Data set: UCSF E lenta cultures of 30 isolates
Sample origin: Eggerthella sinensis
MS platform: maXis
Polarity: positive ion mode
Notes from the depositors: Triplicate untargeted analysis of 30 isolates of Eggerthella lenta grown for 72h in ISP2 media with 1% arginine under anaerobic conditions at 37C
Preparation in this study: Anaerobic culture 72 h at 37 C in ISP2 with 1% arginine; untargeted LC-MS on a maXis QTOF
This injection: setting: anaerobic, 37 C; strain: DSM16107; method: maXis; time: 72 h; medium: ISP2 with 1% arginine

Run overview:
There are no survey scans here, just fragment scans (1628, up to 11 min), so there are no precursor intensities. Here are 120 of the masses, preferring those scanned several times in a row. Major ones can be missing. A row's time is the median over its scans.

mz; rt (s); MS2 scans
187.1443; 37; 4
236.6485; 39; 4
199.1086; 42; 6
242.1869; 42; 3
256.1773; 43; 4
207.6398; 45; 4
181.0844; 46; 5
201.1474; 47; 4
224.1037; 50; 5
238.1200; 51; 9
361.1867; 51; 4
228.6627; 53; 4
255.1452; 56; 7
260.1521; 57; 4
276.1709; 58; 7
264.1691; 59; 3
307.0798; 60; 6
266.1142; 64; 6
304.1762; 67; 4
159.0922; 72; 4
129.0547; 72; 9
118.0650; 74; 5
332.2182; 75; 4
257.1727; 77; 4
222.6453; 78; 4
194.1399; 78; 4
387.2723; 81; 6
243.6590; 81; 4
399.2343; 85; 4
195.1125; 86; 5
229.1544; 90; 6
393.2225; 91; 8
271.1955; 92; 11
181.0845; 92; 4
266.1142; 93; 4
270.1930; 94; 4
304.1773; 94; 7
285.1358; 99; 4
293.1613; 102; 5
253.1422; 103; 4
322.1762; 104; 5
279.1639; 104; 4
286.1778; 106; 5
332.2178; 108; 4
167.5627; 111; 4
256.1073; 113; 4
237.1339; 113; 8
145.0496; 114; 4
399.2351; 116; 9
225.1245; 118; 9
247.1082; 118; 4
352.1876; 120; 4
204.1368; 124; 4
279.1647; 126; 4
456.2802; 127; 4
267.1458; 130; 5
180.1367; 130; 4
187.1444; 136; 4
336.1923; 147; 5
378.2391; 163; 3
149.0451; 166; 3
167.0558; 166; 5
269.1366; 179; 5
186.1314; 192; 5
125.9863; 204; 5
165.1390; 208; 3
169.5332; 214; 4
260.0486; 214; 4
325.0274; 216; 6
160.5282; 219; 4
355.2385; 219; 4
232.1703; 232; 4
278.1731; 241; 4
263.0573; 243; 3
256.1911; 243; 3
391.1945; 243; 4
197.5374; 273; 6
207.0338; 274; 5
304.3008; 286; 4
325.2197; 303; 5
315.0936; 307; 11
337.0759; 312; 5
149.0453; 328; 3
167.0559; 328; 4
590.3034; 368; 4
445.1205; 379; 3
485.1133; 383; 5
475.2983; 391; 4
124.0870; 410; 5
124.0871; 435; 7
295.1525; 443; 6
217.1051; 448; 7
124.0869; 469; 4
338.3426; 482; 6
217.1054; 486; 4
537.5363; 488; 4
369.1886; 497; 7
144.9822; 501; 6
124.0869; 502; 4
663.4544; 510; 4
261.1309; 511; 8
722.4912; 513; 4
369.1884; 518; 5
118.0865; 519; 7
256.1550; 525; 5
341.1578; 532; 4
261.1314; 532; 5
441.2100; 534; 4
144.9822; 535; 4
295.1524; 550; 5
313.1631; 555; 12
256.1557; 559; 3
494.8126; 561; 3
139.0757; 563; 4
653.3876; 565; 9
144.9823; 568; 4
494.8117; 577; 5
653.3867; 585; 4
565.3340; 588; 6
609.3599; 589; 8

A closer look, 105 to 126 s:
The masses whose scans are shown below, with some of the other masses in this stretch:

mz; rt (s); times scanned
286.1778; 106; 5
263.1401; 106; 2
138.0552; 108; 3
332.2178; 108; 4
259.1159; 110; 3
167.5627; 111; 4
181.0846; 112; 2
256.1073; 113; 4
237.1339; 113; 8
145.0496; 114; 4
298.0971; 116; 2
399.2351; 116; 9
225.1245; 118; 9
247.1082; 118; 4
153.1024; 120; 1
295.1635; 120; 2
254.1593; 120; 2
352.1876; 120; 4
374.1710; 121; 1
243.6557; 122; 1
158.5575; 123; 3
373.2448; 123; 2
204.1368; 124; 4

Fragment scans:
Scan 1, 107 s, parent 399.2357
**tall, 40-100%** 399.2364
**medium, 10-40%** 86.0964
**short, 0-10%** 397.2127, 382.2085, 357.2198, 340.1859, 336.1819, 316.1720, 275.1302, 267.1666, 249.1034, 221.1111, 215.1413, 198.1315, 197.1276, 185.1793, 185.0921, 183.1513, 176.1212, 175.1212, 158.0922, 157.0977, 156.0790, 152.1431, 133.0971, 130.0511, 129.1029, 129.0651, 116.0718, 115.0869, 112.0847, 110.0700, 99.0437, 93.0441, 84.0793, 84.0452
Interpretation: [M+H]+ of C17H30N6O5; a weak lead is Pyroglutamylisoleucylarginine, CCC(C)C(NC(=O)C1CCC(=O)N1)C(=O)NC(CCCN=C(N)N)C(=O)O or something close to it.
Ranked candidates for C17H30N6O5 [M+H]+:
  0.17 Pyroglutamylisoleucylarginine, CCC(C)C(NC(=O)C1CCC(=O)N1)C(=O)NC(CCCN=C(N)N)C(=O)O
  0.04 CC(C)CC(NC(=O)C1CCC(=O)N1)C(=O)NC(CCCN=C(N)N)C(=O)O
  0.79 something else
Peak formulas, by exact mass:
  m/z 84.0452 C4H6NO+
  m/z 86.0964 C5H12N+
  m/z 93.0441 C5H5N2+
  m/z 99.0437 C5H7O2+
  m/z 115.0869 C5H11N2O+
  m/z 116.0718 C5H10NO2+
  m/z 129.1029 C6H13N2O+
  m/z 130.0511 C5H8NO3+
  m/z 133.0971 C5H13N2O2+
  m/z 152.1431 C10H18N+
  m/z 157.0977 C7H13N2O2+
  m/z 158.0922 C6H12N3O2+
  m/z 185.0921 C8H13N2O3+
  m/z 215.1413 C13H17N3+•
  m/z 267.1666 C9H23N4O5+
  m/z 336.1819 C16H24N4O4+•
  m/z 382.2085 C17H28N5O5+ (NH3 lost)
  m/z 399.2364 C17H31N6O5+ (precursor)

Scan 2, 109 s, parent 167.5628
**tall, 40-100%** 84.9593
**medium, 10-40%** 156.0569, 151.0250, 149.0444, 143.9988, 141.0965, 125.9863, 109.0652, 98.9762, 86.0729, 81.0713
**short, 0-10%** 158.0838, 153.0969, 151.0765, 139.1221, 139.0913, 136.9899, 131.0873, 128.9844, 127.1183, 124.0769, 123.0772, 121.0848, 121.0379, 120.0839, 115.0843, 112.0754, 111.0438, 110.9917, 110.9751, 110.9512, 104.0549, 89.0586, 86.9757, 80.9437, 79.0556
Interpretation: Unassigned.

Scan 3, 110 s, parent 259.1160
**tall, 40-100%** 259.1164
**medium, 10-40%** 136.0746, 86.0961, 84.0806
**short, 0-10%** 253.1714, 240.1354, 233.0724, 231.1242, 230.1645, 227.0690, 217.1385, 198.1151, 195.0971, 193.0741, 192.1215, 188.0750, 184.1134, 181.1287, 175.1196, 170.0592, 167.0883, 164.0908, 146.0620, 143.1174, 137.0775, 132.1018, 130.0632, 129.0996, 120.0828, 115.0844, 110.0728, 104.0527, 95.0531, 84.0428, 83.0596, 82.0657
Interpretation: Small ions: 86.0961 C5H12N+, 84.0806 C5H10N+, 82.0657 C5H8N+.

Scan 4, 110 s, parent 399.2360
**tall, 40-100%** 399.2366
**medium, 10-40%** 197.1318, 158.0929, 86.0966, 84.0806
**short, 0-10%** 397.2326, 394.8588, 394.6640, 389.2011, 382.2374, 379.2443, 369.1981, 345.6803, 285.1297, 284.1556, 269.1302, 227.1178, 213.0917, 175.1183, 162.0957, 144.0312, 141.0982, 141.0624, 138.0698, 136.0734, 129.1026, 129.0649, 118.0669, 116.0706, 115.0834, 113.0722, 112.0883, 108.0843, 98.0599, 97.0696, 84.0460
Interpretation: [M+H]+ of C17H30N6O5; a weak lead is Pyroglutamylisoleucylarginine, CCC(C)C(NC(=O)C1CCC(=O)N1)C(=O)NC(CCCN=C(N)N)C(=O)O or something close to it.
Ranked candidates for C17H30N6O5 [M+H]+:
  0.14 Pyroglutamylisoleucylarginine, CCC(C)C(NC(=O)C1CCC(=O)N1)C(=O)NC(CCCN=C(N)N)C(=O)O
  0.10 CC(C)CC(NC(=O)C1CCC(=O)N1)C(=O)NC(CCCN=C(N)N)C(=O)O
  0.76 something else
Peak formulas, by exact mass:
  m/z 84.0806 C5H10N+
  m/z 86.0966 C5H12N+
  m/z 98.0599 C5H8NO+
  m/z 113.0722 C5H9N2O+
  m/z 116.0706 C5H10NO2+
  m/z 129.1026 C6H13N2O+
  m/z 158.0929 C6H12N3O2+
  m/z 175.1183 C6H15N4O2+
  m/z 227.1178 C14H15N2O+
  m/z 285.1297 C10H17N6O4+

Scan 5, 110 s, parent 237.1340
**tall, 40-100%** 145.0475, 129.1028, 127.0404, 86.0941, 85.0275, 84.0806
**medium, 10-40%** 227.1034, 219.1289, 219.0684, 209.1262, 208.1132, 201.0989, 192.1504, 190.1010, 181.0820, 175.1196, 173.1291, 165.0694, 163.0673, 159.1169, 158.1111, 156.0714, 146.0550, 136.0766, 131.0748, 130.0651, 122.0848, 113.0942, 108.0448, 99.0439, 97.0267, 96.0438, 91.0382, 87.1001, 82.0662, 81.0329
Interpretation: Small ions: 136.0766 C8H10NO+, 130.0651 C9H8N+, 129.1028 C6H13N2O+, 91.0382 C3H7O3+, 84.0806 C5H10N+, 82.0662 C5H8N+.

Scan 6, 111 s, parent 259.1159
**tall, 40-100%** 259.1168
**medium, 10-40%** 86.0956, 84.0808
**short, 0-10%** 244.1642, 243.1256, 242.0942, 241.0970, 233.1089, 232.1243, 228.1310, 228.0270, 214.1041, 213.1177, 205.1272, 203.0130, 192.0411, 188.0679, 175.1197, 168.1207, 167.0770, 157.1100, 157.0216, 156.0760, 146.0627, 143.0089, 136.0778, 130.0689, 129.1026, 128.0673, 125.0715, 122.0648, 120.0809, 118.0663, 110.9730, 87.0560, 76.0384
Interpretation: Small ions: 125.0715 C6H9N2O+, 120.0809 C8H10N+, 118.0663 C8H8N+, 87.0560 C3H7N2O+, 86.0956 C5H12N+, 84.0808 C5H10N+. Formula candidates: C8H15N6O4+, score 0.12.

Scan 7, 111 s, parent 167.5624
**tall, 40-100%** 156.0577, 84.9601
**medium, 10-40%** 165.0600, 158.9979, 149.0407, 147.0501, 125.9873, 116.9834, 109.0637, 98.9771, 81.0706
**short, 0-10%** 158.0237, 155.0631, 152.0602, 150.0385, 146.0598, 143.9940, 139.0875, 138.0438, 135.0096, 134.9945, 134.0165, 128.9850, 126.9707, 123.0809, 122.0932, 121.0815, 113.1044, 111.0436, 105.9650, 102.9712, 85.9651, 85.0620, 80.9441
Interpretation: Unknown.

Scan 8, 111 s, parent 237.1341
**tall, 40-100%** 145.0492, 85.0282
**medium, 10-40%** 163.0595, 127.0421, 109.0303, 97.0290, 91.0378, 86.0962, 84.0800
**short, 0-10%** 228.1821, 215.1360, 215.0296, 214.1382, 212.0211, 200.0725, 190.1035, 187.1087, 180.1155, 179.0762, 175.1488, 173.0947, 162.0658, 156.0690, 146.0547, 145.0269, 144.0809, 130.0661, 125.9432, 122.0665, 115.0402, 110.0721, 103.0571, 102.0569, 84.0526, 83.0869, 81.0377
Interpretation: Small ions: 130.0661 C9H8N+, 86.0962 C5H12N+, 84.0800 C5H10N+.

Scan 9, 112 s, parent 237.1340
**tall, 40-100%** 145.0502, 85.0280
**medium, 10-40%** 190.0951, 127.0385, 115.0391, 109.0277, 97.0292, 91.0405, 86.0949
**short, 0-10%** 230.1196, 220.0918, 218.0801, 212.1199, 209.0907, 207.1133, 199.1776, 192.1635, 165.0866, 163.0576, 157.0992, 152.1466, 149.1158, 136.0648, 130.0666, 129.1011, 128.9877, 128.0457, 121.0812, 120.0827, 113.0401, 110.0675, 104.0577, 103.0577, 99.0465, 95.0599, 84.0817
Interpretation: Small ions: 95.0599 C5H7N2+, 84.0817 C5H10N+.

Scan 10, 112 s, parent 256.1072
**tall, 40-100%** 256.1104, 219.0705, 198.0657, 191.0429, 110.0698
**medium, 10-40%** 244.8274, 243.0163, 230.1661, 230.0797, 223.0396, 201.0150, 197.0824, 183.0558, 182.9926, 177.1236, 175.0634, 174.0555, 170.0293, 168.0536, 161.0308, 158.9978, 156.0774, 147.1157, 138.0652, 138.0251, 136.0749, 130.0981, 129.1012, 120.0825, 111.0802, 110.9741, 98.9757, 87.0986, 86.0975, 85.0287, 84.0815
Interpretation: Tentative composition C14H14N3O2+. Possibly formed in the source. Much of the strong signal is not assigned to this ion.

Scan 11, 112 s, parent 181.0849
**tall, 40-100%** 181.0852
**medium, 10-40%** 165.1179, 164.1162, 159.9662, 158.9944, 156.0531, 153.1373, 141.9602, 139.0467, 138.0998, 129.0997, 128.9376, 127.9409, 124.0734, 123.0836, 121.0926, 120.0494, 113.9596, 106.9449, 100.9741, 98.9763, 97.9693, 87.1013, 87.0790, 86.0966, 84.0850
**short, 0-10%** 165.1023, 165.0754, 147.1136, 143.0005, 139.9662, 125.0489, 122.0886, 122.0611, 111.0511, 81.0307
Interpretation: Likely inorganic or metal-containing ion. This scan alone may not settle the call.

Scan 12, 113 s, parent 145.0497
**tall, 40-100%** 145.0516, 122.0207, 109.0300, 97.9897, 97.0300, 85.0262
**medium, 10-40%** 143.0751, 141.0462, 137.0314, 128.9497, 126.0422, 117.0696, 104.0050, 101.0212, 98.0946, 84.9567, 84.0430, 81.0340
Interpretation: Tentative composition C6H9O4+. Much of the strong signal is not assigned to this ion.

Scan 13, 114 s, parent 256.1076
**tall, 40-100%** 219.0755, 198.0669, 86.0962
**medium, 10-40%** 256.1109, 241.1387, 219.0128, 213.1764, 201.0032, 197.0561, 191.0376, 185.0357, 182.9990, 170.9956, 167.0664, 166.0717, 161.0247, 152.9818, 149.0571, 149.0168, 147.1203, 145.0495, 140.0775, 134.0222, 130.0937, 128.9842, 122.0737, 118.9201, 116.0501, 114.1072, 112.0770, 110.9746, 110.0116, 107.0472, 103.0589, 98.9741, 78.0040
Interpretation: Small ions: 116.0501 C8H6N+, 86.0962 C5H12N+.

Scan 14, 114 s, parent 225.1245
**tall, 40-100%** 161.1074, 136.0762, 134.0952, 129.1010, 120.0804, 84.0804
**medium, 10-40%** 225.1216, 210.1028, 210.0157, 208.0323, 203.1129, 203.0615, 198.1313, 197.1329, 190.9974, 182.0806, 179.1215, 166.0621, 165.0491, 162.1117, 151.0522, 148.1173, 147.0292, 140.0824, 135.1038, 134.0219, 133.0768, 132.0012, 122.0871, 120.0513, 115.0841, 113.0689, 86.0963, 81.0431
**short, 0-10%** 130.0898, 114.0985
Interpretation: Tentative composition C11H17N2O3+.

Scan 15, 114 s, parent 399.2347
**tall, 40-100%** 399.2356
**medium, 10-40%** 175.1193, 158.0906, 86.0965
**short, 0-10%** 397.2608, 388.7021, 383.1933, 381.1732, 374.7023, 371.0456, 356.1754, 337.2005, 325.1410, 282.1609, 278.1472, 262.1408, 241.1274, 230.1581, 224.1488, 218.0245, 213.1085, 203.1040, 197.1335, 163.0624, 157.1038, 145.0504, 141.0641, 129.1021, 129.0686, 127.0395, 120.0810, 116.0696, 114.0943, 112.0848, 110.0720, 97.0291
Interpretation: Ion C17H31N6O5+, likely [M+H]+ of C17H30N6O5; structure open. This scan alone may not settle the call.
Ranked candidates for C17H30N6O5 [M+H]+:
  0.21 CC(C)CC(NC(=O)C1CCC(=O)N1)C(=O)NC(CCCN=C(N)N)C(=O)O
  0.12 Pyroglutamylisoleucylarginine, CCC(C)C(NC(=O)C1CCC(=O)N1)C(=O)NC(CCCN=C(N)N)C(=O)O
  0.67 something else
Peak formulas, by exact mass:
  m/z 86.0965 C5H12N+
  m/z 97.0291 C5H5O2+
  m/z 110.0720 C5H8N3+
  m/z 120.0810 C8H10N+
  m/z 127.0395 C6H7O3+
  m/z 129.1021 C6H13N2O+
  m/z 163.0624 C7H7N4O+
  m/z 175.1193 C6H15N4O2+
  m/z 213.1085 C7H13N6O2+
  m/z 224.1488 C9H22NO5+
  m/z 262.1408 C10H20N3O5+
  m/z 278.1472 C9H20N5O5+
  m/z 282.1609 C15H18N6+•
  m/z 399.2356 C17H31N6O5+ (precursor)

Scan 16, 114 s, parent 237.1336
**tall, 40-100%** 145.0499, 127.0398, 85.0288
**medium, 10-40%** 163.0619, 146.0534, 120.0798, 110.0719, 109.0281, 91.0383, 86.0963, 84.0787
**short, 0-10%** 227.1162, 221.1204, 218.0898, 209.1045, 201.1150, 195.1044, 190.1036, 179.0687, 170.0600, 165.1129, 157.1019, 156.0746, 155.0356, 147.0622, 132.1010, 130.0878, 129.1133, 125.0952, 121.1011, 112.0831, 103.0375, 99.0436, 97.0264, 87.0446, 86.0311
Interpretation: Small ions: 129.1133 C5H13N4+, 91.0383 C3H7O3+, 87.0446 C4H7O2+, 86.0963 C5H12N+.

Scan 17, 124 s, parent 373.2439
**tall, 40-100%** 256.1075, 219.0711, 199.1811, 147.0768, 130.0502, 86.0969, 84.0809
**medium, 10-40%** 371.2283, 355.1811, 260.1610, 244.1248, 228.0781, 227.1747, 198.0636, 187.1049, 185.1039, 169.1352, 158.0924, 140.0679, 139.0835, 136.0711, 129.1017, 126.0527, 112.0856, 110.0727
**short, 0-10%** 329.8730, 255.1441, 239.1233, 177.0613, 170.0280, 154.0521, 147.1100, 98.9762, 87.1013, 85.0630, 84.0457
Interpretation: Ion C17H33N4O5+, likely [M+H]+ of C17H32N4O5; structure open.
Peak formulas, by exact mass:
  m/z 84.0809 C5H10N+
  m/z 86.0969 C5H12N+
  m/z 129.1017 C6H13N2O+
  m/z 130.0502 C5H8NO3+
  m/z 136.0711 C3H10N3O3+
  m/z 147.0768 C5H11N2O3+
  m/z 158.0924 C6H12N3O2+
  m/z 177.0613 C4H9N4O4+
  m/z 185.1039 C7H13N4O2+
  m/z 198.0636 C8H10N2O4+•
  m/z 199.1811 C11H23N2O+
  m/z 227.1747 C12H23N2O2+
  m/z 255.1441 C11H19N4O3+
  m/z 256.1075 C11H16N2O5+•
  m/z 260.1610 C11H22N3O4+

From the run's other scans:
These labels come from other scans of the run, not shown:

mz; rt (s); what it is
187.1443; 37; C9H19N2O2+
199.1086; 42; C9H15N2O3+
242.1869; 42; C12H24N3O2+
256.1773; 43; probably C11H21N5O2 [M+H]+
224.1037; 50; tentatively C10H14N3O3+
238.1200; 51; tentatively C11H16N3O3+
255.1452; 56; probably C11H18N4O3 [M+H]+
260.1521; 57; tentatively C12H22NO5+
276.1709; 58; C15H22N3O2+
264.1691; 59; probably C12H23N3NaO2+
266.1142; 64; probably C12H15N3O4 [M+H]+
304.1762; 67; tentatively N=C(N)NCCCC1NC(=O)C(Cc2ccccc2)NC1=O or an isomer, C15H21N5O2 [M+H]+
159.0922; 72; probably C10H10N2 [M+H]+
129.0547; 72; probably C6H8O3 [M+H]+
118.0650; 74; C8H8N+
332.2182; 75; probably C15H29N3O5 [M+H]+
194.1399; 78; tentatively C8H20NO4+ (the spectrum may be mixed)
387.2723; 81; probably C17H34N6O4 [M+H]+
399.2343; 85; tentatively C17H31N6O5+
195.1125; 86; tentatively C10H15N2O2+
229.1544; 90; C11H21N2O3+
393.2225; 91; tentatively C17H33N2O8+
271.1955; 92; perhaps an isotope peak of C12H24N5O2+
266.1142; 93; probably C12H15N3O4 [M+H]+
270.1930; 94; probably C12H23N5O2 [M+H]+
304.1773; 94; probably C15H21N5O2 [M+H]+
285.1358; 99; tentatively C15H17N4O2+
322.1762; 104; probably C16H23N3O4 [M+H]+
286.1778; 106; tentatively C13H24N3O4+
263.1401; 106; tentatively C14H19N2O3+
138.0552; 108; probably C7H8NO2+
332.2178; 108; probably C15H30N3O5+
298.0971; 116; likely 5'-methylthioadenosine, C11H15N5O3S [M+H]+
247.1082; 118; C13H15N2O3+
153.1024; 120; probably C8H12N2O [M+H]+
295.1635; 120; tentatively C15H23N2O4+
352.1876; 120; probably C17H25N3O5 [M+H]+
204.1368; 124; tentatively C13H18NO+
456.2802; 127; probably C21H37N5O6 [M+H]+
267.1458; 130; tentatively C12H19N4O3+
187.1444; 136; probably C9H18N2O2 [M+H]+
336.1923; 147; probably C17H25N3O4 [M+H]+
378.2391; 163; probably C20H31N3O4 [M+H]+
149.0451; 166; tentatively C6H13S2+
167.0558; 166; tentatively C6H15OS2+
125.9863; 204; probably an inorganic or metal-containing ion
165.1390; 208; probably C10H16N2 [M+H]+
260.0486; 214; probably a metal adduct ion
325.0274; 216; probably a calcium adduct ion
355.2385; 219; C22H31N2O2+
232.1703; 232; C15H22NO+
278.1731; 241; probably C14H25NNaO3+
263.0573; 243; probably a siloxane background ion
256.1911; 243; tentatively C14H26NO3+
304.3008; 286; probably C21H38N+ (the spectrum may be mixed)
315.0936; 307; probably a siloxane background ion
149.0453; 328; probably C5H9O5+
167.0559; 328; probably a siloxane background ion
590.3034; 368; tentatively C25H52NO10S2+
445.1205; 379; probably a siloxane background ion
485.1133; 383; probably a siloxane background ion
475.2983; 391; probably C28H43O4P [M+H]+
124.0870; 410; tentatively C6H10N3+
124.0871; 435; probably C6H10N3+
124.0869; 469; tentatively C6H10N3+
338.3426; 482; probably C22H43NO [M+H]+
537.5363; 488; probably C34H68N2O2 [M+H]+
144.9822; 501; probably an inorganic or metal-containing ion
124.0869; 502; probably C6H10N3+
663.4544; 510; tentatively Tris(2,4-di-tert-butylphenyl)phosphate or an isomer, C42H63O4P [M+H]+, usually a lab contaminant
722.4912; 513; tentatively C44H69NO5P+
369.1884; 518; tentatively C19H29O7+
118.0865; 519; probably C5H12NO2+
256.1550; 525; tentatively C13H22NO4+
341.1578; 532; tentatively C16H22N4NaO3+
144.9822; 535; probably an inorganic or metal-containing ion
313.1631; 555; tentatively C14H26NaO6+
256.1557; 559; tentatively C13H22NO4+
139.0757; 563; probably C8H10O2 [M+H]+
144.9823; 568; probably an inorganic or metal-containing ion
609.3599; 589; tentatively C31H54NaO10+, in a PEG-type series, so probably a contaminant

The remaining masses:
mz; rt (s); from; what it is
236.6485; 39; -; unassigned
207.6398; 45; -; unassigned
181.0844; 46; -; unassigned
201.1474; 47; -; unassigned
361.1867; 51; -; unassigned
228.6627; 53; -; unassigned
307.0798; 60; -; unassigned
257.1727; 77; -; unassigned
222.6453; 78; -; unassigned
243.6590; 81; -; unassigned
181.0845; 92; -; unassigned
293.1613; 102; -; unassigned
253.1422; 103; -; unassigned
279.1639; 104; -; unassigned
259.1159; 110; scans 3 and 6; unassigned
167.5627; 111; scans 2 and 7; unassigned
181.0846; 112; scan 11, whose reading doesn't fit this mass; unassigned
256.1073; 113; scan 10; tentatively C14H14N3O2+ (the spectrum may be mixed)
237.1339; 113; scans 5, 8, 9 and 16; unassigned
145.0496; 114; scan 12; tentatively C6H9O4+ (the spectrum may be mixed)
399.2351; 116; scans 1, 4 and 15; tentatively Pyroglutamylisoleucylarginine or an isomer, C17H30N6O5 [M+H]+
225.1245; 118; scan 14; tentatively C11H17N2O3+
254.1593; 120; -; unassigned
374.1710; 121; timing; probably [M+Na]+ of the molecule that gives 352.1876 (C17H25N3O5)
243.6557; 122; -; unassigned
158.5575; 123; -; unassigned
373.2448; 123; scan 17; probably C17H32N4O5 [M+H]+
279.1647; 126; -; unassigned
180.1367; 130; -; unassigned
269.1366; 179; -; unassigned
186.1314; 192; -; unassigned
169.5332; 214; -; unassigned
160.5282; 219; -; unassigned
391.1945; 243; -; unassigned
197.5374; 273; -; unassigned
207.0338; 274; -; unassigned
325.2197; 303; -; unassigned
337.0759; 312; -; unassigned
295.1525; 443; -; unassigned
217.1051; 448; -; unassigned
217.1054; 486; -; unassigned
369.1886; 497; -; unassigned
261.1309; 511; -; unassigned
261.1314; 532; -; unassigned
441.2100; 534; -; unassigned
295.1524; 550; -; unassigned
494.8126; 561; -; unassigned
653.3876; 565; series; likely an ethoxylated polymer, in a series 44.026 Da apart in neutral mass
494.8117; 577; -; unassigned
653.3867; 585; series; likely an ethoxylated polymer, in a series 44.026 Da apart in neutral mass
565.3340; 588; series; likely an ethoxylated polymer, in a series 44.026 Da apart in neutral mass

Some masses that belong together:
- At 120 s, 2 masses probably come from one molecule, C17H25N3O5: 352.1876 [M+H]+ and 374.1710 [M+Na]+.